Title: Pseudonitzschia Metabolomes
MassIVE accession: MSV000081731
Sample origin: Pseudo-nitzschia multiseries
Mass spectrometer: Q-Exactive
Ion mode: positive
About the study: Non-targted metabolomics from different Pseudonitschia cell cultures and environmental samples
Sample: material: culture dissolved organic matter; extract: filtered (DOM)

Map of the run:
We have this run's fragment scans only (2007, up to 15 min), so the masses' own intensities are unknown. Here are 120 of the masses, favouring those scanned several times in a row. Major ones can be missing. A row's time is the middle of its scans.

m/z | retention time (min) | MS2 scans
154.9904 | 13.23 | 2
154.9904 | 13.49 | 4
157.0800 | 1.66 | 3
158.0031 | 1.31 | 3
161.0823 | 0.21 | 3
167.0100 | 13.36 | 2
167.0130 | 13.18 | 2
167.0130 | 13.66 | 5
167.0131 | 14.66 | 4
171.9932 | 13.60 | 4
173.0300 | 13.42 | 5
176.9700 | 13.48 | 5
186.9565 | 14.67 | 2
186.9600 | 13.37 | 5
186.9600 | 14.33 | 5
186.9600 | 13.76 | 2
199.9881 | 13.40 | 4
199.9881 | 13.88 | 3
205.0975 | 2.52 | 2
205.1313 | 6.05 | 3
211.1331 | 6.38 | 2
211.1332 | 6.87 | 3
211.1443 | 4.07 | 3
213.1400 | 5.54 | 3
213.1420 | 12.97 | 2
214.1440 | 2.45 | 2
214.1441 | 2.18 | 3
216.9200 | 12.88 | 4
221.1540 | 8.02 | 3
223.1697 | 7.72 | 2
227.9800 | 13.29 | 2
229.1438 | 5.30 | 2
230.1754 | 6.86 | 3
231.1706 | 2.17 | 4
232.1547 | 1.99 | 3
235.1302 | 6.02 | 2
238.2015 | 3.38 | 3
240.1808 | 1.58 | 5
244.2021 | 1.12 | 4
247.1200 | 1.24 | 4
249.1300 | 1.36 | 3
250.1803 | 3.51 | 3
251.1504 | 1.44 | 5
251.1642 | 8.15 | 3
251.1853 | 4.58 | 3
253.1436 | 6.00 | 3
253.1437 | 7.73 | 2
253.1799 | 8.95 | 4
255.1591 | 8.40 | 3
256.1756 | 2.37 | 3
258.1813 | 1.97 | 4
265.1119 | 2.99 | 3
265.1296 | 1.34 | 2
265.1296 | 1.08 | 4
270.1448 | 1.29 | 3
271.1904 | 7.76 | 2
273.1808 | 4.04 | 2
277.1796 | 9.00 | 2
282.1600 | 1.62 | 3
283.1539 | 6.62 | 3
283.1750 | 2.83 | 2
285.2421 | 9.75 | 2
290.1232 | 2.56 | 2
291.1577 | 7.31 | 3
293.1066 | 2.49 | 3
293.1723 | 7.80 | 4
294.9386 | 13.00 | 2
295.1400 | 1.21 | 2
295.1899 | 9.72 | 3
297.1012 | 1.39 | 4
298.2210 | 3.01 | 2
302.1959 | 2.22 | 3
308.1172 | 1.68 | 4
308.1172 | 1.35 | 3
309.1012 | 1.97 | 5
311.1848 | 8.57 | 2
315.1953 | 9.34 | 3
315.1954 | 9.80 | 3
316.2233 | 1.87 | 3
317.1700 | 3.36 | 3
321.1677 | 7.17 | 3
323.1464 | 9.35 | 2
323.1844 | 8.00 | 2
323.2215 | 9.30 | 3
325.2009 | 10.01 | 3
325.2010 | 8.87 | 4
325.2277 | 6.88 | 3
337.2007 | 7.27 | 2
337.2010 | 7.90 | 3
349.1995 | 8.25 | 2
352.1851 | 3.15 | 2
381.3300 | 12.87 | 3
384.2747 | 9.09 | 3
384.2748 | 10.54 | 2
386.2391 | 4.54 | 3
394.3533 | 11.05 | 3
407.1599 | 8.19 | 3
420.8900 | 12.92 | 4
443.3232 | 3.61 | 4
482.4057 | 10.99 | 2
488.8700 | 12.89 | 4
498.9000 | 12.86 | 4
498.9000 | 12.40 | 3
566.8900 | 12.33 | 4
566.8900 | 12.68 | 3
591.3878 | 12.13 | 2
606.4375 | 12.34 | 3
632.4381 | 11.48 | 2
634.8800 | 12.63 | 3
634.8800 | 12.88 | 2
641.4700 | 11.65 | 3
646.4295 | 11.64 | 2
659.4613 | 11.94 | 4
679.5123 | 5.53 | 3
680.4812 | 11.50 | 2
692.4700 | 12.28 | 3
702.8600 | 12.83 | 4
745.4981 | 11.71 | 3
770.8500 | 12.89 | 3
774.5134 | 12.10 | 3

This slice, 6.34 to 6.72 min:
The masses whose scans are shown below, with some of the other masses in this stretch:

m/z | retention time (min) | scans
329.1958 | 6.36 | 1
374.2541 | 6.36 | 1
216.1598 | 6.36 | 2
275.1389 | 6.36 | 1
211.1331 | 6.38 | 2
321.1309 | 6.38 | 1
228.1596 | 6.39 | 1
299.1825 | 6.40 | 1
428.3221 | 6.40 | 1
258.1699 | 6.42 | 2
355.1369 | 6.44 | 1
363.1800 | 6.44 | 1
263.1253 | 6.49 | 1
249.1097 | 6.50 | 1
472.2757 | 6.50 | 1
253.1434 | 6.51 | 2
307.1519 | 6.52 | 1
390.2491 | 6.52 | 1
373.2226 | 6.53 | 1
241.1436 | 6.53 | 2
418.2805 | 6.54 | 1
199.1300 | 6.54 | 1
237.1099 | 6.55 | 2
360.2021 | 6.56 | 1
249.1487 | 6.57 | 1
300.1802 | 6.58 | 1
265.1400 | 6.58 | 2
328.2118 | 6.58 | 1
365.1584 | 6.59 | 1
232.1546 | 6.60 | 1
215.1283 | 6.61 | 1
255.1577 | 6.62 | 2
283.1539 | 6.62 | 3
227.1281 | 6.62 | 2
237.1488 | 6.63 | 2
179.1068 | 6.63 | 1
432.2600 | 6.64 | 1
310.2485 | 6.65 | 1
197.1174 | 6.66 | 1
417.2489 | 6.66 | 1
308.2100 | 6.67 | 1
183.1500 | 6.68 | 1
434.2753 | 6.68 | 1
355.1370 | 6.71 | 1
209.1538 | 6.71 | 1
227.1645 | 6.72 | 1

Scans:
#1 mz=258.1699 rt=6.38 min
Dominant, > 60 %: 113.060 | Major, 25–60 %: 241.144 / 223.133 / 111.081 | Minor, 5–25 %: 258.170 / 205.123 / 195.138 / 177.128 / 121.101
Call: Composition C13H24NO4+; not identified further.
Annotated peaks:
111.081 C7H11O+
113.060 C6H9O2+
121.101 C9H13+
177.128 C12H17O+
195.138 C12H19O2+
205.123 C13H17O2+
223.133 C13H19O3+
241.144 C13H21O4+
258.170 precursor

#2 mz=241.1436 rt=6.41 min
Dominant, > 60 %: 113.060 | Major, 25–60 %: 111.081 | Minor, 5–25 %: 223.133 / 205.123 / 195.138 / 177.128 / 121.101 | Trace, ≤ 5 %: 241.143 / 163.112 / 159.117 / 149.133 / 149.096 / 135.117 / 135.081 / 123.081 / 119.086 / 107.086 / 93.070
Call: Composition C13H21O4+; not identified further.
Annotated peaks:
111.081 C7H11O+
113.060 C6H9O2+
121.101 C9H13+
177.128 C12H17O+
195.138 C12H19O2+
205.123 C13H17O2+
223.133 C13H19O3+
241.143 precursor

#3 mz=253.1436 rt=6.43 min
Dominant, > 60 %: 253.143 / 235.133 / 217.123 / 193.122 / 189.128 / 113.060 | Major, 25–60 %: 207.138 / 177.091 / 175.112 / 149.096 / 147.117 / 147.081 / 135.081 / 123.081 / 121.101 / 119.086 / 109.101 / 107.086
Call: Ion C14H21O4+, likely [M+H]+ of C14H20O4; structure open.
Chance of each structure for C14H20O4 [M+H]+:
CC1=COC2OC3(C)CCC4CCCC1C42OO3 (0.09)
CC1CCC2CC(=O)OC3OC4(C)CCC1C23O4 (0.08)
not listed (0.83)
Annotated peaks:
107.086 C8H11+
109.101 C8H13+
113.060 C6H9O2+
119.086 C9H11+
121.101 C9H13+
123.081 C8H11O+
135.081 C9H11O+
147.081 C10H11O+
147.117 C11H15+
149.096 C10H13O+
175.112 C12H15O+
177.091 C11H13O2+
189.128 C13H17O+
193.122 C12H17O2+
207.138 C13H19O2+
217.123 C14H17O2+
235.133 C14H19O3+
253.143 precursor

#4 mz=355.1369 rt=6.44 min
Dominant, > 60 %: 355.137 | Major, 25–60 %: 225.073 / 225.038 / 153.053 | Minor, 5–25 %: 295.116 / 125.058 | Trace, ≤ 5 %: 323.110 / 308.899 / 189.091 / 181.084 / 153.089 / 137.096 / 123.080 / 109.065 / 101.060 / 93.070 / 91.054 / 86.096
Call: Neutral losses: C2H4O2 to 295.116. Low-mass fragments fit 137.096 C9H13O+, 123.080 C8H11O+, 109.065 C7H9O+, 101.060 C5H9O2+, 93.070 C7H9+, 91.054 C7H7+, 86.096 C5H12N+.

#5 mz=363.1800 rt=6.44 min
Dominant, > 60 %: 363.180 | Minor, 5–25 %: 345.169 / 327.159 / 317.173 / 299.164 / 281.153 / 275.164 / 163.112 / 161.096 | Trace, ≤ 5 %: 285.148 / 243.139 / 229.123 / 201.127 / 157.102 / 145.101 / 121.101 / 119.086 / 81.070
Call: Ion C20H27O6+, likely [M+H]+ of C20H26O6; structure open.
Annotated peaks:
81.070 C6H9+
119.086 C9H11+
121.101 C9H13+
145.101 C11H13+
157.102 C12H13+
161.096 C11H13O+
163.112 C11H15O+
201.127 C14H17O+
229.123 C15H17O2+
243.139 C16H19O2+
275.164 C17H23O3+
281.153 C19H21O2+
285.148 C18H21O3+
299.164 C19H23O3+
327.159 C20H23O4+
345.169 C20H25O5+
363.180 precursor

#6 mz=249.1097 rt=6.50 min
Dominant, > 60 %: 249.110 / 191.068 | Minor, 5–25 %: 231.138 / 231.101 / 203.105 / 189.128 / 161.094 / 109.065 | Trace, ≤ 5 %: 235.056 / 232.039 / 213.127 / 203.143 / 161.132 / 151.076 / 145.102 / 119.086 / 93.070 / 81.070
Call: Ion C12H18NaO4+, likely [M+Na]+ of C12H18O4; structure open.
Annotated peaks:
81.070 C6H9+
93.070 C7H9+
109.065 C7H9O+
161.094 C9H14NaO+
191.068 C9H12NaO3+
203.105 C11H16NaO2+
249.110 precursor

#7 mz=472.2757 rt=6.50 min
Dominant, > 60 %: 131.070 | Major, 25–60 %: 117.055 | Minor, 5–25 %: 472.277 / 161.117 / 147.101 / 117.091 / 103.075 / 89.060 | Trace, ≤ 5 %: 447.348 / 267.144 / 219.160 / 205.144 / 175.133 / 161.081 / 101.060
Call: Ion C20H42NO11+, likely [M+NH4]+ of C20H38O11; structure open.
Chance of each structure for C20H38O11 [M+NH4]+:
CCOC(=O)CCOCCOCCOCCOCCOCCOCCOCC(=O)OC (0.17)
COC(=O)CCOCCOCCOCCOCCOCCOCCOCCC(=O)OC (0.16)
CCOC(=O)COCCOCCOCCOCCOCCOCCOCC(=O)OCC (0.09)
not listed (0.58)
Annotated peaks:
89.060 C4H9O2+
103.075 C5H11O2+
117.055 C5H9O3+
117.091 C6H13O2+
131.070 C6H11O3+
147.101 C7H15O3+
161.117 C8H17O3+
472.277 precursor

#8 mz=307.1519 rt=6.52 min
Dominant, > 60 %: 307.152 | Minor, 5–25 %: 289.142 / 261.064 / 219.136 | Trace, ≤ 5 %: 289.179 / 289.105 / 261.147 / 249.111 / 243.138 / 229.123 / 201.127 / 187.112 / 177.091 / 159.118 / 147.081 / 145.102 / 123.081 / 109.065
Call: Ion C15H24NaO5+, likely [M+Na]+ of C15H24O5; structure open.
Chance of each structure for C15H24O5 [M+Na]+:
Dihydroartemisinin, CC1CCC2C(C)C(O)OC3OC4(C)CCC1C32OO4 (0.16)
CCC1C(O)OC2OC3CCC4C(C)CCC1C24OO3 (0.08)
CC1CCC2C(C)C(O)OC3OC4(C)OC32C1CC4O (0.04)
COC1OC2OC3(C)CC4C(C)CCC(C1C)C24OO3 (0.04)
CC1C(O)OC2OC3(C)CCC4(C)CCCC1C24OO3 (0.04)
not listed (0.64)
Annotated peaks:
109.065 C7H9O+
123.081 C8H11O+
145.102 C11H13+
147.081 C10H11O+
159.118 C12H15+
177.091 C11H13O2+
187.112 C13H15O+
201.127 C14H17O+
219.136 C12H20NaO2+
229.123 C15H17O2+
249.111 C12H18NaO4+
261.147 C14H22NaO3+
289.142 C15H22NaO4+
307.152 precursor

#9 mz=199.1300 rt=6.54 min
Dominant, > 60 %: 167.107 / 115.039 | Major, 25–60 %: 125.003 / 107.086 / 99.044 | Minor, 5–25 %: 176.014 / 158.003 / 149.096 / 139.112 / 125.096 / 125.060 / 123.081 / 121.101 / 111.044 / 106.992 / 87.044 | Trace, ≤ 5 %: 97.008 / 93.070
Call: Low-mass fragments fit 125.096 C8H13O+, 125.060 C7H9O2+, 123.081 C8H11O+.

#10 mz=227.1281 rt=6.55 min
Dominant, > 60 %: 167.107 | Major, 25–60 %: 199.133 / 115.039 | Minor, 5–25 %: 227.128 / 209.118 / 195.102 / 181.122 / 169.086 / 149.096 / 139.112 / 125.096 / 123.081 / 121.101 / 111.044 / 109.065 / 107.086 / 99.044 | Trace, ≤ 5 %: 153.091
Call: Composition C12H19O4+; not identified further.
Annotated peaks:
99.044 C5H7O2+
107.086 C8H11+
109.065 C7H9O+
111.044 C6H7O2+
115.039 C5H7O3+
121.101 C9H13+
123.081 C8H11O+
125.096 C8H13O+
139.112 C9H15O+
149.096 C10H13O+
153.091 C9H13O2+
167.107 C10H15O2+
169.086 C9H13O3+
181.122 C11H17O2+
195.102 C11H15O3+
199.133 C11H19O3+
209.118 C12H17O3+
227.128 precursor

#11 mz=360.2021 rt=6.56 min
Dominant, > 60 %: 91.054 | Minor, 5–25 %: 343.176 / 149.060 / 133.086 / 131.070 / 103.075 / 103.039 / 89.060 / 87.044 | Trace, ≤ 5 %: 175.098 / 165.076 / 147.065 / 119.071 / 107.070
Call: Ion C17H30NO7+, likely [M+NH4]+ of C17H26O7; structure open.
Chance of each structure for C17H26O7 [M+NH4]+:
O=C(COCCOCCOCCOCCO)OCc1ccccc1 (0.11)
O=C(O)COCCOCCOCCOCCOCc1ccccc1 (0.08)
not listed (0.81)
Annotated peaks:
87.044 C4H7O2+
89.060 C4H9O2+
91.054 C7H7+
103.039 C4H7O3+
103.075 C5H11O2+
107.070 C4H11O3+
131.070 C6H11O3+
133.086 C6H13O3+
149.060 C9H9O2+
343.176 C17H27O7+

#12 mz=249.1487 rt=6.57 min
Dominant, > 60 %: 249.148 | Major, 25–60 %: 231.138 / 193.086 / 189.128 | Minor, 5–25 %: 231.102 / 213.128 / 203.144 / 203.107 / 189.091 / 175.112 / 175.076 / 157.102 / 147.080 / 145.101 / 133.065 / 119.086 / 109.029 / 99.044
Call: Ion C15H21O3+, likely [M+H]+ of C15H20O3; structure open. Likely class: Prenol lipids.
Annotated peaks:
99.044 C5H7O2+
109.029 C6H5O2+
119.086 C9H11+
133.065 C9H9O+
145.101 C11H13+
147.080 C10H11O+
157.102 C12H13+
175.076 C11H11O2+
175.112 C12H15O+
189.091 C12H13O2+
189.128 C13H17O+
193.086 C11H13O3+
203.107 C13H15O2+
203.144 C14H19O+
213.128 C15H17O+
231.138 C15H19O2+
249.148 precursor

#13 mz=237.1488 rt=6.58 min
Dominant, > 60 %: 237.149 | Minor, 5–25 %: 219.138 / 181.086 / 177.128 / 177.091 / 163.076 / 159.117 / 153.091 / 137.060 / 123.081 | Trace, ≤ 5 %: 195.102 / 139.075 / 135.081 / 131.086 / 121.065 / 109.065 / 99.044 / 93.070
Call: Composition C14H21O3+; not identified further.
Annotated peaks:
93.070 C7H9+
99.044 C5H7O2+
109.065 C7H9O+
121.065 C8H9O+
123.081 C8H11O+
131.086 C10H11+
135.081 C9H11O+
137.060 C8H9O2+
139.075 C8H11O2+
153.091 C9H13O2+
159.117 C12H15+
163.076 C10H11O2+
177.091 C11H13O2+
177.128 C12H17O+
181.086 C10H13O3+
195.102 C11H15O3+
219.138 C14H19O2+
237.149 precursor

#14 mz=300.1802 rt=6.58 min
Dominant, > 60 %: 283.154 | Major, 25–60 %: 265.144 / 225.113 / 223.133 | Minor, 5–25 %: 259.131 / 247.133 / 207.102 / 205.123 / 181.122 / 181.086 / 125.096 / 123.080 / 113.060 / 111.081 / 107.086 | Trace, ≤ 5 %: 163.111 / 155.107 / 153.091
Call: Ion C15H26NO5+, likely [M+NH4]+ of C15H22O5; structure open.
Annotated peaks:
107.086 C8H11+
111.081 C7H11O+
113.060 C6H9O2+
123.080 C8H11O+
125.096 C8H13O+
153.091 C9H13O2+
155.107 C9H15O2+
163.111 C11H15O+
181.086 C10H13O3+
181.122 C11H17O2+
205.123 C13H17O2+
207.102 C12H15O3+
223.133 C13H19O3+
225.113 C12H17O4+
247.133 C15H19O3+
265.144 C15H21O4+
283.154 C15H23O5+

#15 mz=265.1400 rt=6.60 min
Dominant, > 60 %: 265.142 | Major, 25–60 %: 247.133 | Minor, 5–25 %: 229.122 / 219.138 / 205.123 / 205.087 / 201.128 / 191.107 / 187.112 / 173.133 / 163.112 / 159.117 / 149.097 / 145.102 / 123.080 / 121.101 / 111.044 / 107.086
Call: Low-mass fragments fit 123.080 C8H11O+, 121.101 C9H13+, 111.044 C6H7O2+, 107.086 C8H11+.

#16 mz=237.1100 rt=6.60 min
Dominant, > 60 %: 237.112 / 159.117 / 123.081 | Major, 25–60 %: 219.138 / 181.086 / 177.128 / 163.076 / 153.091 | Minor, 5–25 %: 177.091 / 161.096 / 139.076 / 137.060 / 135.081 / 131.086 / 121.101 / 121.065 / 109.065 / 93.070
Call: Tentative composition C11H18NaO4+. This spectrum alone may not be enough to confirm it.
Annotated peaks:
93.070 C7H9+
109.065 C7H9O+
121.065 C8H9O+
121.101 C9H13+
123.081 C8H11O+
131.086 C10H11+
135.081 C9H11O+
137.060 C8H9O2+
139.076 C8H11O2+
153.091 C9H13O2+
161.096 C11H13O+
163.076 C10H11O2+
177.091 C11H13O2+
181.086 C10H13O3+
237.112 precursor

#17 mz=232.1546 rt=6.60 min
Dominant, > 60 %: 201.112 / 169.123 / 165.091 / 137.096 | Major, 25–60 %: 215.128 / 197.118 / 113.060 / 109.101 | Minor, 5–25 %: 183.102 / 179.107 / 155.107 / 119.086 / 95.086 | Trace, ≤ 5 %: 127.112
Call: Composition C11H22NO4+; not identified further.
Annotated peaks:
95.086 C7H11+
109.101 C8H13+
113.060 C6H9O2+
119.086 C9H11+
137.096 C9H13O+
155.107 C9H15O2+
165.091 C10H13O2+
169.123 C10H17O2+
179.107 C11H15O2+
183.102 C10H15O3+
197.118 C11H17O3+
201.112 C10H17O4+
215.128 C11H19O4+

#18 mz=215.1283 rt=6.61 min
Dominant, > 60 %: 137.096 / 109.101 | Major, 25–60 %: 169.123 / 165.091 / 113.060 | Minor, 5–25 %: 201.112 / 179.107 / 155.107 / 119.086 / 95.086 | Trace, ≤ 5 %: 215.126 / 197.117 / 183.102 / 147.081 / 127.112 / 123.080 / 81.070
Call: Composition C11H19O4+; not identified further.
Annotated peaks:
95.086 C7H11+
109.101 C8H13+
113.060 C6H9O2+
119.086 C9H11+
137.096 C9H13O+
155.107 C9H15O2+
165.091 C10H13O2+
169.123 C10H17O2+
179.107 C11H15O2+
197.117 C11H17O3+
201.112 C10H17O4+
215.126 precursor

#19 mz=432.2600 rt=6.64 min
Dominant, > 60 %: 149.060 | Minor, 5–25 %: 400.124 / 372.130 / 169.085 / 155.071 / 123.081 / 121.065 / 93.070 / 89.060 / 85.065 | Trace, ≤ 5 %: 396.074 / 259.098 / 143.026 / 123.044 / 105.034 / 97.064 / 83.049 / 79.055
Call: Ranked ion formulas (unconfirmed): C21H38NO8+, score 0.76. The first would be C21H34O8 as [M+NH4]+. Assuming C21H38NO8+: assigned ions: 169.085 C9H13O3+, 155.071 C8H11O3+, 149.060 C9H9O2+, 123.081 C8H11O+, 123.044 C7H7O2+, 121.065 C8H9O+, 105.034 C7H5O+, 97.064 C6H9O+, 93.070 C7H9+, 89.060 C4H9O2+, 85.065 C5H9O+, 83.049 C5H7O+, 79.055 C6H7+.

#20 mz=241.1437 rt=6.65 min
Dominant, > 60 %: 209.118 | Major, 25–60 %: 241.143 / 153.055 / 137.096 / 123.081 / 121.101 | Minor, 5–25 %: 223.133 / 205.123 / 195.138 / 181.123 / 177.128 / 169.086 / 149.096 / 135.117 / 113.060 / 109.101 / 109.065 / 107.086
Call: Composition C13H21O4+; not identified further.
Annotated peaks:
107.086 C8H11+
109.065 C7H9O+
109.101 C8H13+
113.060 C6H9O2+
121.101 C9H13+
123.081 C8H11O+
135.117 C10H15+
137.096 C9H13O+
149.096 C10H13O+
153.055 C8H9O3+
169.086 C9H13O3+
177.128 C12H17O+
181.123 C11H17O2+
195.138 C12H19O2+
205.123 C13H17O2+
209.118 C12H17O3+
223.133 C13H19O3+
241.143 precursor

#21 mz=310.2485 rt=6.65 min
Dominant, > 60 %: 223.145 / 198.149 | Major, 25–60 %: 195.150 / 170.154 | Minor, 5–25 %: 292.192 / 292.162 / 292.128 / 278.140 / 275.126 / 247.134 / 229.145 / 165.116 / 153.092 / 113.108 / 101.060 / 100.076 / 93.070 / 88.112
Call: Ranked ion formulas (unconfirmed): C17H32N3O2+, score 0.18. Low-mass fragments fit 170.154 C10H20NO+, 113.108 C6H13N2+, 101.060 C5H9O2+, 100.076 C5H10NO+, 93.070 C7H9+, 88.112 C5H14N+.

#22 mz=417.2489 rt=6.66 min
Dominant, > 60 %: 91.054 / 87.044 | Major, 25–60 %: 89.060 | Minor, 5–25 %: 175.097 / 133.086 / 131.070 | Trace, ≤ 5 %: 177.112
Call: Composition C21H37O8+; not identified further. This ion alone may not settle the call.
Annotated peaks:
87.044 C4H7O2+
89.060 C4H9O2+
91.054 C7H7+
131.070 C6H11O3+
133.086 C6H13O3+
175.097 C8H15O4+

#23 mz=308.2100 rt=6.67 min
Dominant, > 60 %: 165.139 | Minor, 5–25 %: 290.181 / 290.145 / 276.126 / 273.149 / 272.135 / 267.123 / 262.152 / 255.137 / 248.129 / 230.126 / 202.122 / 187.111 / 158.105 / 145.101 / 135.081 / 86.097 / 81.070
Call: Ranked ion formulas (unconfirmed): C13H31N3O3P+, score 0.12. Low-mass fragments fit 165.139 C10H17N2+, 145.101 C11H13+, 86.097 C5H12N+, 81.070 C6H9+.

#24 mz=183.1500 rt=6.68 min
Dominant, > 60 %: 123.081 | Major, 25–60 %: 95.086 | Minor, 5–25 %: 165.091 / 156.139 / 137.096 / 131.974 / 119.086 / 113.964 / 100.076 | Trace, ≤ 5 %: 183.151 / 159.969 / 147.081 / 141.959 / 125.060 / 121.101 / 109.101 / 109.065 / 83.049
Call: Tentative composition C10H19N2O+.
Annotated peaks:
95.086 C7H11+
100.076 C5H10NO+
119.086 C9H11+
123.081 C8H11O+
137.096 C9H13O+
156.139 C9H18NO+
183.151 precursor

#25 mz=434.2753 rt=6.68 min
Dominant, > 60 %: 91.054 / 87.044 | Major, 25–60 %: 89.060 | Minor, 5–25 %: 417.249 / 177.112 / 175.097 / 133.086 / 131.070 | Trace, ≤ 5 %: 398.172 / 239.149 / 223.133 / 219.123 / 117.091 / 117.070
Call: [M+NH4]+ of C21H36O8, probably OCCOCCOCCOCCOCCOCCOCCOCc1ccccc1. Likely class: Benzene and substituted derivatives.
Chance of each structure for C21H36O8 [M+NH4]+:
OCCOCCOCCOCCOCCOCCOCCOCc1ccccc1 (0.74)
not listed (0.26)
Annotated peaks:
87.044 C4H7O2+
89.060 C4H9O2+
91.054 C7H7+ benzyl/tropylium
131.070 C6H11O3+
133.086 C6H13O3+
175.097 C8H15O4+
177.112 C8H17O4+
417.249 C21H37O8+

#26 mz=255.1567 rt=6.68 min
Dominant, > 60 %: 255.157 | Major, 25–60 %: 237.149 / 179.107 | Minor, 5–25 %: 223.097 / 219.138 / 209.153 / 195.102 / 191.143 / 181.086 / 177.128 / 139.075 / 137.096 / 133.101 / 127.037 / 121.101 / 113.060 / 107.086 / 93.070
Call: Unassigned.

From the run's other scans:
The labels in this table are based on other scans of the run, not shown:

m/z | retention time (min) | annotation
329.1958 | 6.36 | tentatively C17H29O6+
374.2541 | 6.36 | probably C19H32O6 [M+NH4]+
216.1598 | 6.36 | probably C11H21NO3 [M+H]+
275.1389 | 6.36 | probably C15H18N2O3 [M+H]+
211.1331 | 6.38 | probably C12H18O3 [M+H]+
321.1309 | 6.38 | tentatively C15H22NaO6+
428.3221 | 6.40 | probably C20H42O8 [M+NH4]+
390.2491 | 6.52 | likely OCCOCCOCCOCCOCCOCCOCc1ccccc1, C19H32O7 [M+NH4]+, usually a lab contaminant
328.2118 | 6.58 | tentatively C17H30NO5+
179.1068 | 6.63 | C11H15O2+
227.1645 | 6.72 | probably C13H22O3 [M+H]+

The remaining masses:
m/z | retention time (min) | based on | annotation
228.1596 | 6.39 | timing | probably [M+NH4]+ of the molecule that gives 211.1331 (C12H18O3)
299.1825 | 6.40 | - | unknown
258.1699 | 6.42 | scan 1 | C13H24NO4+, in a PEG-type series, so probably a contaminant
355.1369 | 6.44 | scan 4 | unknown
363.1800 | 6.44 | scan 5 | probably C20H26O6 [M+H]+
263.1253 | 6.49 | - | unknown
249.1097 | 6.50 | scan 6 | probably C12H18O4 [M+Na]+
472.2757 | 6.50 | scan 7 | probably C20H38O11 [M+NH4]+
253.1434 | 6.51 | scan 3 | probably C14H20O4 [M+H]+
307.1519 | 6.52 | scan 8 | probably C15H24O5 [M+Na]+
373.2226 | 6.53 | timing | probably [M+H]+ of the molecule that gives 390.2491 (likely OCCOCCOCCOCCOCCOCCOCc1ccccc1), usually a lab contaminant
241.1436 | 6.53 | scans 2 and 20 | C13H21O4+
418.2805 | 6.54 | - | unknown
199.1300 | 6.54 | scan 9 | unknown
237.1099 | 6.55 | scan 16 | tentatively C11H18NaO4+
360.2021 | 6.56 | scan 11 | probably C17H26O7 [M+NH4]+
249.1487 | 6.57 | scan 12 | probably C15H20O3 [M+H]+
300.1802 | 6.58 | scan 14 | probably C15H22O5 [M+NH4]+
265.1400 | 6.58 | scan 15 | unknown
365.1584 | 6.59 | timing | probably [M+Na]+ of the molecule that gives 360.2021 (C17H26O7)
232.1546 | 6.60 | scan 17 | C11H22NO4+
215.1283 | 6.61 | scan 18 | C11H19O4+
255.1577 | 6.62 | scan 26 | unknown
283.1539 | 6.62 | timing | probably [M+H]+ of the molecule that gives 300.1802 (C15H22O5)
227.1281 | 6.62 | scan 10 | C12H19O4+
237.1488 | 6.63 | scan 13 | C14H21O3+
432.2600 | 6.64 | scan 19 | unknown
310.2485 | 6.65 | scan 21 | unknown
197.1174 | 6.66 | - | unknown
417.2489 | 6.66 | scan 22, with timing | probably [M+H]+ of the molecule that gives 434.2753 (likely OCCOCCOCCOCCOCCOCCOCCOCc1ccccc1), usually a lab contaminant
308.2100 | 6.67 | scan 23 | unknown
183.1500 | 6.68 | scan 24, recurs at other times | tentatively C10H19N2O+ (perhaps background, or a peak's tail)
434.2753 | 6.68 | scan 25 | likely OCCOCCOCCOCCOCCOCCOCCOCc1ccccc1, C21H36O8 [M+NH4]+, usually a lab contaminant
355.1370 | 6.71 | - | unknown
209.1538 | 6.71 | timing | probably [M+H-H2O]+ of the molecule that gives 227.1645 (C13H22O3)

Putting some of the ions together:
- At 6.38 min, 2 masses probably come from one molecule, C12H18O3: 211.1331 [M+H]+ and 228.1596 [M+NH4]+.
- At 6.52 min, 2 masses probably come from one molecule, likely OCCOCCOCCOCCOCCOCCOCc1ccccc1 (C19H32O7), usually a lab contaminant: 390.2491 [M+NH4]+ and 373.2226 [M+H]+.
- At 6.56 min, 2 masses probably come from one molecule, C17H26O7: 360.2021 [M+NH4]+ and 365.1584 [M+Na]+.
- At 6.58 min, 2 masses probably come from one molecule, C15H22O5: 300.1802 [M+NH4]+ and 283.1539 [M+H]+.
- At 6.68 min, 2 masses probably come from one molecule, likely OCCOCCOCCOCCOCCOCCOCCOCc1ccccc1 (C21H36O8), usually a lab contaminant: 434.2753 [M+NH4]+ and 417.2489 [M+H]+.
- At 6.72 min, 2 masses probably come from one molecule, C13H22O3: 227.1645 [M+H]+ and 209.1538 [M+H-H2O]+.